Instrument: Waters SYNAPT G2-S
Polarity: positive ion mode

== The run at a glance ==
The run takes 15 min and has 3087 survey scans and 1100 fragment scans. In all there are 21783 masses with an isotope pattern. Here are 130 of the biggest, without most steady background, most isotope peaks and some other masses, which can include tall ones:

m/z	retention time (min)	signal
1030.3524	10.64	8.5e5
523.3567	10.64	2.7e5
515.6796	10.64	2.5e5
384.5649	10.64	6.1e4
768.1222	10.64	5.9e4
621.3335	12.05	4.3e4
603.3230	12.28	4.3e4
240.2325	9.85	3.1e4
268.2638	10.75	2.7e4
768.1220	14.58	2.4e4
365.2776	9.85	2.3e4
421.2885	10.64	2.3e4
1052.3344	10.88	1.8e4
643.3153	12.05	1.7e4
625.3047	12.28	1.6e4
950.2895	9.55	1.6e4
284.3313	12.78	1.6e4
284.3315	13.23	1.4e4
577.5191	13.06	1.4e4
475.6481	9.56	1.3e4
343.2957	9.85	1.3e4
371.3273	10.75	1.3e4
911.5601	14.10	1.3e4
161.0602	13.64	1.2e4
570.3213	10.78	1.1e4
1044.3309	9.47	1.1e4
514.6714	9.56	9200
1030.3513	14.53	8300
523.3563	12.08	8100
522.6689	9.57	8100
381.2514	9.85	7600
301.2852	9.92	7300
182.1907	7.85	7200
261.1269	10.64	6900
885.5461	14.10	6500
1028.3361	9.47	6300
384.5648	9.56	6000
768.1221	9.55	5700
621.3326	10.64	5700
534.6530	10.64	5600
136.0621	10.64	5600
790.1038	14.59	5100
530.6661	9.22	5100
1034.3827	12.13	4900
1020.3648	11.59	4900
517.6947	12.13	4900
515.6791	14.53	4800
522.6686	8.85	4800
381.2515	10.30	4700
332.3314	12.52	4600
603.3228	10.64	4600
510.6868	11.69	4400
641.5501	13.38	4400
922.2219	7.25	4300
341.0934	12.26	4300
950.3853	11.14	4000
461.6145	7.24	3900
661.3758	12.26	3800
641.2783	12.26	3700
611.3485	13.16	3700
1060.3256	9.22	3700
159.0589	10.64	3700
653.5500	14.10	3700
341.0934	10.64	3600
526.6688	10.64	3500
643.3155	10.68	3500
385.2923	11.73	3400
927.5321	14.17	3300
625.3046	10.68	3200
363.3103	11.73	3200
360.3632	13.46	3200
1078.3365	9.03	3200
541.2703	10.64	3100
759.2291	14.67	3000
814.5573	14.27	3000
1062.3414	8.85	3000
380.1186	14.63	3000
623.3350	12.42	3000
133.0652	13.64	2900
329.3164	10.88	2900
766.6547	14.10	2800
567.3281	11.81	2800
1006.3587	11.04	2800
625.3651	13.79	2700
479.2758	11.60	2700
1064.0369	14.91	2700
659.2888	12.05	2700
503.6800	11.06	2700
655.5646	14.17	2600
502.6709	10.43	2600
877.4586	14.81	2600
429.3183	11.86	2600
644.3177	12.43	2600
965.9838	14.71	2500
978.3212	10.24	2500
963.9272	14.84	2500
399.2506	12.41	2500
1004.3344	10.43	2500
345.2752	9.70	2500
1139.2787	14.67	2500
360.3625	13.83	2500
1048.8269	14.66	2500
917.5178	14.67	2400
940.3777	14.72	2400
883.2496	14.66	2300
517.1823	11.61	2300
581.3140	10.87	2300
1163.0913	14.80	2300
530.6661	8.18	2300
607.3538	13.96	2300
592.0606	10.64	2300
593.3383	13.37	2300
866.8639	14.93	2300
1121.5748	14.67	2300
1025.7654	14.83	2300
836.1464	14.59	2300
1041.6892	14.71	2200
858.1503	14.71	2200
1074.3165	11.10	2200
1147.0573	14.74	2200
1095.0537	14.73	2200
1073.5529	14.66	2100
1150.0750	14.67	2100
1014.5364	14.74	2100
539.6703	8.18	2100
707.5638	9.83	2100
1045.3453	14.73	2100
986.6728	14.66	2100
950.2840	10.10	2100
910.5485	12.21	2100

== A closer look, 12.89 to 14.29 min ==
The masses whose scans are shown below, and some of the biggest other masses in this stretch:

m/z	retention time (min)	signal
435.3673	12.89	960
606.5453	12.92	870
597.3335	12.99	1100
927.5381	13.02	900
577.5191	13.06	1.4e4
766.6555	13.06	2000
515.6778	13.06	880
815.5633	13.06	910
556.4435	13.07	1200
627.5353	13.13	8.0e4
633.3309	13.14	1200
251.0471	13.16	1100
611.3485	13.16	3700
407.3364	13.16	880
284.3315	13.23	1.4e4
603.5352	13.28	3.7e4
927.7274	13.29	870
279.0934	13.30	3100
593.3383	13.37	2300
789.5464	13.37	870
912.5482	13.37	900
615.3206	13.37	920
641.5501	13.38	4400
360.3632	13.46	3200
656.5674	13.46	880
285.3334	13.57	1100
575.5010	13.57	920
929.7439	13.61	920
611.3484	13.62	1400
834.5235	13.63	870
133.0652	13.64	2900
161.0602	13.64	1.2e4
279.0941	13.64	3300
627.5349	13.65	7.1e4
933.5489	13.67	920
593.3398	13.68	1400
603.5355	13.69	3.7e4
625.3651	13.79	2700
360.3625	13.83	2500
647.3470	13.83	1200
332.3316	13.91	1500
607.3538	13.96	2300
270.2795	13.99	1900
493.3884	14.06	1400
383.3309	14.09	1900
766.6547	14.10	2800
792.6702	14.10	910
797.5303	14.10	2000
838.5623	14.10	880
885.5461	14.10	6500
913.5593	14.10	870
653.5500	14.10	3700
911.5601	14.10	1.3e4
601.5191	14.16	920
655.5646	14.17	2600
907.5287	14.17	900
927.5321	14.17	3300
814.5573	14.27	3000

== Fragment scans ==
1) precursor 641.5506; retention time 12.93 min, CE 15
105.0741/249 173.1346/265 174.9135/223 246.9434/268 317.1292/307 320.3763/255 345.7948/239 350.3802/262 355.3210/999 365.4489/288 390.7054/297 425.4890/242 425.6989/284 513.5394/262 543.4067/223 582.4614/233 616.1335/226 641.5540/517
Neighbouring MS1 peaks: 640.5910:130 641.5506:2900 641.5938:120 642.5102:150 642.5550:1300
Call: Formula: undetermined. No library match.

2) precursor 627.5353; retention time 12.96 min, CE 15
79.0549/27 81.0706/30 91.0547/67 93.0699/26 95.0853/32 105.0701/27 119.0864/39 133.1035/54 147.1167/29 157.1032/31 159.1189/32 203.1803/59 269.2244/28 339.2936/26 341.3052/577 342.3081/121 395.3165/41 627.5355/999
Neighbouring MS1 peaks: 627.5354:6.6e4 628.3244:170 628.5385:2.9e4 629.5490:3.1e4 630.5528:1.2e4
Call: Ion formula probably C41H71O4+.
Annotated peaks: 79.0549 C6H7+; 81.0706 C6H9+; 91.0547 C7H7+; 93.0699 C7H9+; 95.0853 C7H11+; 105.0701 C8H9+; 119.0864 C9H11+; 147.1167 C11H15+; 203.1803 C15H23+; 269.2244 C20H29+; 341.3052 C21H41O3+; 395.3165 C24H43O4+; 627.5355 precursor

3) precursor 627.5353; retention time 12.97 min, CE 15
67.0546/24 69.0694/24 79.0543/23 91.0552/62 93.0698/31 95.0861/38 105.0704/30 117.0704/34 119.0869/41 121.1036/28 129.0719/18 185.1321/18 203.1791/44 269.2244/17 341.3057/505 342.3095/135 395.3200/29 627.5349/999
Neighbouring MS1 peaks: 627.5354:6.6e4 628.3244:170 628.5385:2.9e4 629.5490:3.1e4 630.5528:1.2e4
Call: Ion formula probably C41H71O4+.
Annotated peaks: 67.0546 C5H7+; 69.0694 C5H9+; 79.0543 C6H7+; 91.0552 C7H7+; 93.0698 C7H9+; 95.0861 C7H11+; 105.0704 C8H9+; 117.0704 C9H9+; 119.0869 C9H11+; 203.1791 C15H23+; 341.3057 C21H41O3+; 627.5349 precursor

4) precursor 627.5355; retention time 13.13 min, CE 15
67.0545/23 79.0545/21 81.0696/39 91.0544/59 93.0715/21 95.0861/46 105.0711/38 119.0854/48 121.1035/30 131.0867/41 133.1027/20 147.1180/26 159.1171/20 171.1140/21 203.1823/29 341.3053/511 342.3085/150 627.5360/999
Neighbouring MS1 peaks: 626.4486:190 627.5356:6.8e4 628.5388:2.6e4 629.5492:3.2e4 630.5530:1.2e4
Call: Ion formula probably C41H71O4+.
Annotated peaks: 67.0545 C5H7+; 79.0545 C6H7+; 81.0696 C6H9+; 91.0544 C7H7+; 95.0861 C7H11+; 105.0711 C8H9+; 119.0854 C9H11+; 131.0867 C10H11+; 147.1180 C11H15+; 341.3053 C21H41O3+; 627.5360 precursor

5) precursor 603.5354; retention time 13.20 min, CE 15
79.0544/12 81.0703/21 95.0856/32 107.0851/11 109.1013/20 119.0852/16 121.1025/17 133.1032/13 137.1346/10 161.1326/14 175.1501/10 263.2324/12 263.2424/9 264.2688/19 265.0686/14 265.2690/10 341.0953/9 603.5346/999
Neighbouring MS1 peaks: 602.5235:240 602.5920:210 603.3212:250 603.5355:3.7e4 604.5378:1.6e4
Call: Ion formula probably C39H71O4+.
Annotated peaks: 79.0544 C6H7+; 81.0703 C6H9+; 95.0856 C7H11+; 107.0851 C8H11+; 109.1013 C8H13+; 119.0852 C9H11+; 121.1025 C9H13+; 161.1326 C12H17+; 603.5346 precursor

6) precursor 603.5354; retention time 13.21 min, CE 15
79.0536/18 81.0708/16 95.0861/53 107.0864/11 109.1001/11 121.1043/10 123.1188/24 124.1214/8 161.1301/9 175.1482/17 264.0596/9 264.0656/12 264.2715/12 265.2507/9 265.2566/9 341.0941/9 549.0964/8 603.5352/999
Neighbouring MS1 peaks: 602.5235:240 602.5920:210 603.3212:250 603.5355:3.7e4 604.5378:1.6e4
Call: Ion formula probably C39H71O4+.
Annotated peaks: 79.0536 C6H7+; 81.0708 C6H9+; 95.0861 C7H11+; 107.0864 C8H11+; 109.1001 C8H13+; 161.1301 C12H17+; 175.1482 C13H19+; 265.2507 C18H33O+; 603.5352 precursor

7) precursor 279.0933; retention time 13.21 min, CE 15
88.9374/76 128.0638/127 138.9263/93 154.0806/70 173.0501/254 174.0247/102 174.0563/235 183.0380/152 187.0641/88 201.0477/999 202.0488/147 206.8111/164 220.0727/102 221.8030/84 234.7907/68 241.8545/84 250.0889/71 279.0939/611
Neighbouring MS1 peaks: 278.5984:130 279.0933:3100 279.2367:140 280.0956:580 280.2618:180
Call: Tentatively Triphenylphosphine oxide, O=P(c1ccccc1)(c1ccccc1)c1ccccc1 (C18H15OP, [M+H]+). Likely class: Benzene and substituted derivatives.
Possible structures for C18H15OP [M+H]+ (probability): 0.62 Triphenylphosphine oxide, O=P(c1ccccc1)(c1ccccc1)c1ccccc1; 0.38 not listed
Annotated peaks: 201.0477 C12H10OP+; 279.0939 precursor

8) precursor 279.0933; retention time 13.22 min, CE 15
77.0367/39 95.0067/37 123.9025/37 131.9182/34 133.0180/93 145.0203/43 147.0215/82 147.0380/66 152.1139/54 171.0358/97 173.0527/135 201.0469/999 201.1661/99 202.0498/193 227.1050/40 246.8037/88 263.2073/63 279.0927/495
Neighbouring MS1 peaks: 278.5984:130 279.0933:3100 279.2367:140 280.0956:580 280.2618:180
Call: Triphenylphosphine oxide, O=P(c1ccccc1)(c1ccccc1)c1ccccc1; C18H15OP, [M+H]+. No standard was run. Likely class: Benzene and substituted derivatives.
Possible structures for C18H15OP [M+H]+ (probability): 1.00 Triphenylphosphine oxide, O=P(c1ccccc1)(c1ccccc1)c1ccccc1; 0.00 not listed
Annotated peaks: 201.0469 C12H10OP+ from *P(=O)(c1ccccc1)c1ccccc1; 279.0927 precursor

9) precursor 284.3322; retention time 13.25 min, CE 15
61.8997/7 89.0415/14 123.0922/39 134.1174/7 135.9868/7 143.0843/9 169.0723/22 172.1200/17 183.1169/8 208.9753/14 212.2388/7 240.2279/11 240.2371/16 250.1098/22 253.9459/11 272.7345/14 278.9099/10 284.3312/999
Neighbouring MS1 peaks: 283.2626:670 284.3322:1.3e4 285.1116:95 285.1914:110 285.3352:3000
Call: Formula: undetermined. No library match.

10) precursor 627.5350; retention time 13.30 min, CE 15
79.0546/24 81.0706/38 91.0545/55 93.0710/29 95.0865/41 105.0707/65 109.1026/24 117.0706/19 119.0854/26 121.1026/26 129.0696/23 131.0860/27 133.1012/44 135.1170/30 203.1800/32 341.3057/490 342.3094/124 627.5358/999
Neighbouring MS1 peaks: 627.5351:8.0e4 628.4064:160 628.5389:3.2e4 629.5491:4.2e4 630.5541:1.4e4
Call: Ion formula probably C41H71O4+.
Annotated peaks: 79.0546 C6H7+; 81.0706 C6H9+; 91.0545 C7H7+; 93.0710 C7H9+; 95.0865 C7H11+; 105.0707 C8H9+; 109.1026 C8H13+; 119.0854 C9H11+; 129.0696 C10H9+; 131.0860 C10H11+; 133.1012 C10H13+; 135.1170 C10H15+; 203.1800 C15H23+; 341.3057 C21H41O3+; 627.5358 precursor

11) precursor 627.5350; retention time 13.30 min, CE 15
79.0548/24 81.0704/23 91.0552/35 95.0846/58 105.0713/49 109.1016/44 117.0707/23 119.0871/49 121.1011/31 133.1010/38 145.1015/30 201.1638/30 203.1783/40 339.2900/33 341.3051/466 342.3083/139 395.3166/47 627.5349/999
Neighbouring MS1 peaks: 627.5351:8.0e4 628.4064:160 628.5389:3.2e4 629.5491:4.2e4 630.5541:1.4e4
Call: Ion formula probably C41H71O4+.
Annotated peaks: 79.0548 C6H7+; 81.0704 C6H9+; 91.0552 C7H7+; 95.0846 C7H11+; 105.0713 C8H9+; 109.1016 C8H13+; 117.0707 C9H9+; 121.1011 C9H13+; 133.1010 C10H13+; 145.1015 C11H13+; 201.1638 C15H21+; 203.1783 C15H23+; 339.2900 C21H39O3+; 341.3051 C21H41O3+; 395.3166 C24H43O4+; 627.5349 precursor

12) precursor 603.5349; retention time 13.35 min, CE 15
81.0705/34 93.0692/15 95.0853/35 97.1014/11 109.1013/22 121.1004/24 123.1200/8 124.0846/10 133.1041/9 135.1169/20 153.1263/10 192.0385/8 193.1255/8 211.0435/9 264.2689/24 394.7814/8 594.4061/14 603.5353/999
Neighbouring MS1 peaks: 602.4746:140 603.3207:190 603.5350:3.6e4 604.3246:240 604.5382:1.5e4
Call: Formula: undetermined. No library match.

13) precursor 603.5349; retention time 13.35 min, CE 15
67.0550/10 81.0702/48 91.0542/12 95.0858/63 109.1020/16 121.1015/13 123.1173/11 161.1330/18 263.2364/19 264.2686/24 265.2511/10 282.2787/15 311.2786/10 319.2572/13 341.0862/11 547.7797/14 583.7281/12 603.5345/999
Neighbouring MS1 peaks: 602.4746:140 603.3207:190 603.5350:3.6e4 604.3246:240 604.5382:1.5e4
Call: Ranked ion formulas (unconfirmed): C34H71N2O6+, score 0.08. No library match.

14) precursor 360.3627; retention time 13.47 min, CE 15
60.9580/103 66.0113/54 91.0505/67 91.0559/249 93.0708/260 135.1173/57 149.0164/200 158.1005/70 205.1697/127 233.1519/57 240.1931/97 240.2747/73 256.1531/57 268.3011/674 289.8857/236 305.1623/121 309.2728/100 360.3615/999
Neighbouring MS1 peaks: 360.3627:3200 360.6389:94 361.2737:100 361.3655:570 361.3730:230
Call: Tentatively Cetalkonium, CCCCCCCCCCCCCCCC[N+](C)(C)Cc1ccccc1 or a related isomer (C25H46N, [M]+).

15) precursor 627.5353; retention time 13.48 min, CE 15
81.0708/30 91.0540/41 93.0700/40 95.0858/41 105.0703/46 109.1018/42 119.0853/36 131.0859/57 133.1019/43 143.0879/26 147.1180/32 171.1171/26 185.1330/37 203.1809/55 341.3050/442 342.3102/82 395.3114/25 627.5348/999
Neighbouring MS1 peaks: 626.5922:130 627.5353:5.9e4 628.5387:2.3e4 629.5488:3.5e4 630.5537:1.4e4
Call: Ion formula probably C41H71O4+.
Annotated peaks: 81.0708 C6H9+; 91.0540 C7H7+; 93.0700 C7H9+; 95.0858 C7H11+; 105.0703 C8H9+; 109.1018 C8H13+; 119.0853 C9H11+; 131.0859 C10H11+; 133.1019 C10H13+; 147.1180 C11H15+; 171.1171 C13H15+; 185.1330 C14H17+; 203.1809 C15H23+; 341.3050 C21H41O3+; 395.3114 C24H43O4+; 627.5348 precursor

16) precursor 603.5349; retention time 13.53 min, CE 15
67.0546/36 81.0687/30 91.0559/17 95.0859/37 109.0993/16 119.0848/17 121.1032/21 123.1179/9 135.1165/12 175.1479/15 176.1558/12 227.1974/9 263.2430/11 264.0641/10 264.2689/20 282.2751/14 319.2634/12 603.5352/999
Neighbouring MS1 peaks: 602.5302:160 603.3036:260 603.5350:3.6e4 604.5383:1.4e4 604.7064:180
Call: Formula: undetermined. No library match.

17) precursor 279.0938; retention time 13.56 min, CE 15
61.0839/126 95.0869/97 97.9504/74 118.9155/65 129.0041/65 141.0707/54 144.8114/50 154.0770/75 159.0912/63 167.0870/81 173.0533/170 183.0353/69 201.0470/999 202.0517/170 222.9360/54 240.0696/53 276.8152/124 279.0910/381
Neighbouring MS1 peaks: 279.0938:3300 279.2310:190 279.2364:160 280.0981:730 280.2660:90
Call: Likely Triphenylphosphine oxide, O=P(c1ccccc1)(c1ccccc1)c1ccccc1 (C18H15OP, [M+H]+). Likely class: Benzene and substituted derivatives.
Possible structures for C18H15OP [M+H]+ (probability): 0.88 Triphenylphosphine oxide, O=P(c1ccccc1)(c1ccccc1)c1ccccc1; 0.12 not listed
Annotated peaks: 201.0470 C12H10OP+ from *P(=O)(c1ccccc1)c1ccccc1; 279.0910 precursor

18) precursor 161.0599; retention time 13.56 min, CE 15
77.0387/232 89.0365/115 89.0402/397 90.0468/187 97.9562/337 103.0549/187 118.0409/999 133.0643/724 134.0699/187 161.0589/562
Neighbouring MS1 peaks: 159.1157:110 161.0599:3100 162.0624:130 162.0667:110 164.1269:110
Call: Likely 4-Methoxycinnamic acid, COc1ccc(C=CC(=O)O)cc1 (C10H10O3, [M+H-H2O]+).
Possible structures for C10H10O3 [M+H-H2O]+ (probability): 0.77 4-Methoxycinnamic acid, COc1ccc(C=CC(=O)O)cc1; 0.03 3-Methoxycinnamic acid, COc1cccc(C=CC(=O)O)c1; 0.20 not listed
Annotated peaks: 77.0387 C6H5+ phenyl; 89.0365 C7H5+; 103.0549 C8H7+; 133.0643 C9H9O+; 161.0589 precursor

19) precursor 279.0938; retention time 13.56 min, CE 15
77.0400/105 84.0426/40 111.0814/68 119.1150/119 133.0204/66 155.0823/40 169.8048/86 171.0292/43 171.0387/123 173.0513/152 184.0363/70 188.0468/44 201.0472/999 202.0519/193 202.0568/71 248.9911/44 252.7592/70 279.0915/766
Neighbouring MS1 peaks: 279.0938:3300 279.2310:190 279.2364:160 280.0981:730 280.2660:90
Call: Tentatively Triphenylphosphine oxide, O=P(c1ccccc1)(c1ccccc1)c1ccccc1 (C18H15OP, [M+H]+). Likely class: Benzene and substituted derivatives. A better scan would help confirm this.
Possible structures for C18H15OP [M+H]+ (probability): 0.58 Triphenylphosphine oxide, O=P(c1ccccc1)(c1ccccc1)c1ccccc1; 0.42 not listed
Annotated peaks: 201.0472 C12H10OP+; 279.0915 precursor

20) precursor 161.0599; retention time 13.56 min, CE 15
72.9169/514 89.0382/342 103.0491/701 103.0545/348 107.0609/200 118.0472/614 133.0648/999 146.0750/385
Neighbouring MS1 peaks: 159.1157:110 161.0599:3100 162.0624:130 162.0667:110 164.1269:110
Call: Ion formula probably C10H9O2+. Some main peaks are unassigned, so the spectrum may be mixed.

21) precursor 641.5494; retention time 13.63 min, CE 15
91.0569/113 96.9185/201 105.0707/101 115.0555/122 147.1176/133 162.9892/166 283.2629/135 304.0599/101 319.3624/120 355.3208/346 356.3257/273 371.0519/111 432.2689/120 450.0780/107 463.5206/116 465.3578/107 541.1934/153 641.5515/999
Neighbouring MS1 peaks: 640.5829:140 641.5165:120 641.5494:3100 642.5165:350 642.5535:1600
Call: Formula: undetermined. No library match.

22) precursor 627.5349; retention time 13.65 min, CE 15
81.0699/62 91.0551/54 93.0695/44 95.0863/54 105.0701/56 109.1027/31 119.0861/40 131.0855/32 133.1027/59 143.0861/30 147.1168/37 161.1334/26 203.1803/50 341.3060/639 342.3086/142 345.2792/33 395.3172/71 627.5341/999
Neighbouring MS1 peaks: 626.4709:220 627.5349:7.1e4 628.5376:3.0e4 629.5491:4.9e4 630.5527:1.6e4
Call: Ion formula probably C41H71O4+.
Annotated peaks: 81.0699 C6H9+; 91.0551 C7H7+; 93.0695 C7H9+; 95.0863 C7H11+; 105.0701 C8H9+; 119.0861 C9H11+; 131.0855 C10H11+; 143.0861 C11H11+; 147.1168 C11H15+; 161.1334 C12H17+; 203.1803 C15H23+; 341.3060 C21H41O3+; 345.2792 C23H37O2+; 395.3172 C24H43O4+; 627.5341 precursor

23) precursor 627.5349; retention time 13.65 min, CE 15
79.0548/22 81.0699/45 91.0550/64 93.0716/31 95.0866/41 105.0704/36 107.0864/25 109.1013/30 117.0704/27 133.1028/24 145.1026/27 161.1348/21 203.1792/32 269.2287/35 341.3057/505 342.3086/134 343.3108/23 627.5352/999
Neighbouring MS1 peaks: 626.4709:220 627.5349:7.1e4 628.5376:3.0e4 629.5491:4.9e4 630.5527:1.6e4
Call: Ion formula probably C41H71O4+.
Annotated peaks: 79.0548 C6H7+; 81.0699 C6H9+; 91.0550 C7H7+; 95.0866 C7H11+; 105.0704 C8H9+; 107.0864 C8H11+; 109.1013 C8H13+; 117.0704 C9H9+; 203.1792 C15H23+; 341.3057 C21H41O3+; 627.5352 precursor

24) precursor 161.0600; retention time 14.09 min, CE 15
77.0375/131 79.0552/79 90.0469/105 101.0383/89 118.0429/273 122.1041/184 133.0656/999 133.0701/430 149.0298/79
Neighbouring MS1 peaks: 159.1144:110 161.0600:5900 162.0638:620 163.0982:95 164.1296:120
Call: Likely 4-Methoxycinnamic acid, COc1ccc(C=CC(=O)O)cc1 (C10H10O3, [M+H-H2O]+). A better scan would help confirm this.
Possible structures for C10H10O3 [M+H-H2O]+ (probability): 0.75 4-Methoxycinnamic acid, COc1ccc(C=CC(=O)O)cc1; 0.03 3-Methoxycinnamic acid, COc1cccc(C=CC(=O)O)c1; 0.22 not listed
Annotated peaks: 77.0375 C6H5+ phenyl; 79.0552 C6H7+; 101.0383 C8H5+; 133.0656 C9H9O+

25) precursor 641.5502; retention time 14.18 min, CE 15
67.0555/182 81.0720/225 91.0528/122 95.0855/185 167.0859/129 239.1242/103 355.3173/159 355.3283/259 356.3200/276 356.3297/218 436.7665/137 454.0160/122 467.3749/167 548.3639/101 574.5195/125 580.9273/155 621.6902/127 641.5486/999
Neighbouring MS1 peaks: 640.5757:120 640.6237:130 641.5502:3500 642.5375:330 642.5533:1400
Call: Formula: undetermined. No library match.

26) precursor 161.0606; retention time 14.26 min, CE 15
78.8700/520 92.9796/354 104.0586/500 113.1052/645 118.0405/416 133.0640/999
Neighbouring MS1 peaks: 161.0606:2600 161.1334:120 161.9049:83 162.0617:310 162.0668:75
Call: Ion formula probably C10H9O2+. A better scan would help confirm this. Some main peaks are unassigned, so the spectrum may be mixed.

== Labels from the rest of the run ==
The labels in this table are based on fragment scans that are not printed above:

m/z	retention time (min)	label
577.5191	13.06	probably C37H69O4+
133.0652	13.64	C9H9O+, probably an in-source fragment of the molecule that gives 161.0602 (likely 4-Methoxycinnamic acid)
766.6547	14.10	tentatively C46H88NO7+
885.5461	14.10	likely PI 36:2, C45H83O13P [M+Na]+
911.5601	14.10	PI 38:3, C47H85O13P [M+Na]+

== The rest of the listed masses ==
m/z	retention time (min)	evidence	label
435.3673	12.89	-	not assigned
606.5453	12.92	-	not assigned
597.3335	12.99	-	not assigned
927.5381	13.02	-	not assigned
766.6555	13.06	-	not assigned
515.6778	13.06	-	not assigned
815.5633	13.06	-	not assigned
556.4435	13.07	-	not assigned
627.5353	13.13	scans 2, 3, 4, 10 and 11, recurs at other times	tentatively C41H71O4+ (perhaps background, or a peak's tail)
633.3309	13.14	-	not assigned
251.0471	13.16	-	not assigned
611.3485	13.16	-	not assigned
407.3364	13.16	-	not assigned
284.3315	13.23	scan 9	not assigned
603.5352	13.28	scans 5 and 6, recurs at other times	tentatively C39H71O4+ (perhaps background, or a peak's tail)
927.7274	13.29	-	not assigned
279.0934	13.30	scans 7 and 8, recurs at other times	Triphenylphosphine oxide, C18H15OP [M+H]+, usually a lab contaminant (perhaps background, or a peak's tail)
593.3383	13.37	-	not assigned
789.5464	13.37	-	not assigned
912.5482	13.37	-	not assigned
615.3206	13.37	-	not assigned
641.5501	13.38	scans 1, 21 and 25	not assigned
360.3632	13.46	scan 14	tentatively Cetalkonium or an isomer, C25H46N [M]+, usually a lab contaminant
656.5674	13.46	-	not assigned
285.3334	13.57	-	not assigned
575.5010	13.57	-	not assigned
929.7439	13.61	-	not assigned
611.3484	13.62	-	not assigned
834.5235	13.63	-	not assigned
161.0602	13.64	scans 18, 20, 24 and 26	likely 4-Methoxycinnamic acid, C10H10O3 [M+H-H2O]+
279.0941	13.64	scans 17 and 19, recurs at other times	likely Triphenylphosphine oxide, C18H15OP [M+H]+, usually a lab contaminant (perhaps background, or a peak's tail)
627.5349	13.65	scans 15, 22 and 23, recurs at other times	tentatively C41H71O4+ (perhaps background, or a peak's tail)
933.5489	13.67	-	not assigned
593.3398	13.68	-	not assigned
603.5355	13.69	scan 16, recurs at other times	not assigned (perhaps background, or a peak's tail)
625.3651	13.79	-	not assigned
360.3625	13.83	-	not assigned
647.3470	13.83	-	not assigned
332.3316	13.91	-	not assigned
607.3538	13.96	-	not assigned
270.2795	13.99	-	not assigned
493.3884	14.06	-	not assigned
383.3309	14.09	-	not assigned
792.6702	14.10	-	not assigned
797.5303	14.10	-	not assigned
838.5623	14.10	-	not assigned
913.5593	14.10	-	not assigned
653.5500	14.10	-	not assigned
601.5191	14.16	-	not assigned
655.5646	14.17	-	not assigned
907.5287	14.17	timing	probably [M+2Na-H]+ of the molecule that gives 885.5461 (likely PI 36:2)
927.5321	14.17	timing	probably [M+K]+ of the molecule that gives 911.5601 (PI 38:3)
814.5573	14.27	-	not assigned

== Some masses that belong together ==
- At 13.64 min, 2 masses probably come from one molecule, likely 4-Methoxycinnamic acid (C10H10O3): 161.0602 [M+H-H2O]+ and 133.0652 fragment.
- At 14.10 min, 2 masses probably come from one molecule, likely PI 36:2 (C45H83O13P): 885.5461 [M+Na]+ and 907.5287 [M+2Na-H]+.
- At 14.10 min, 2 masses probably come from one molecule, PI 38:3 (C47H85O13P): 911.5601 [M+Na]+ and 927.5321 [M+K]+.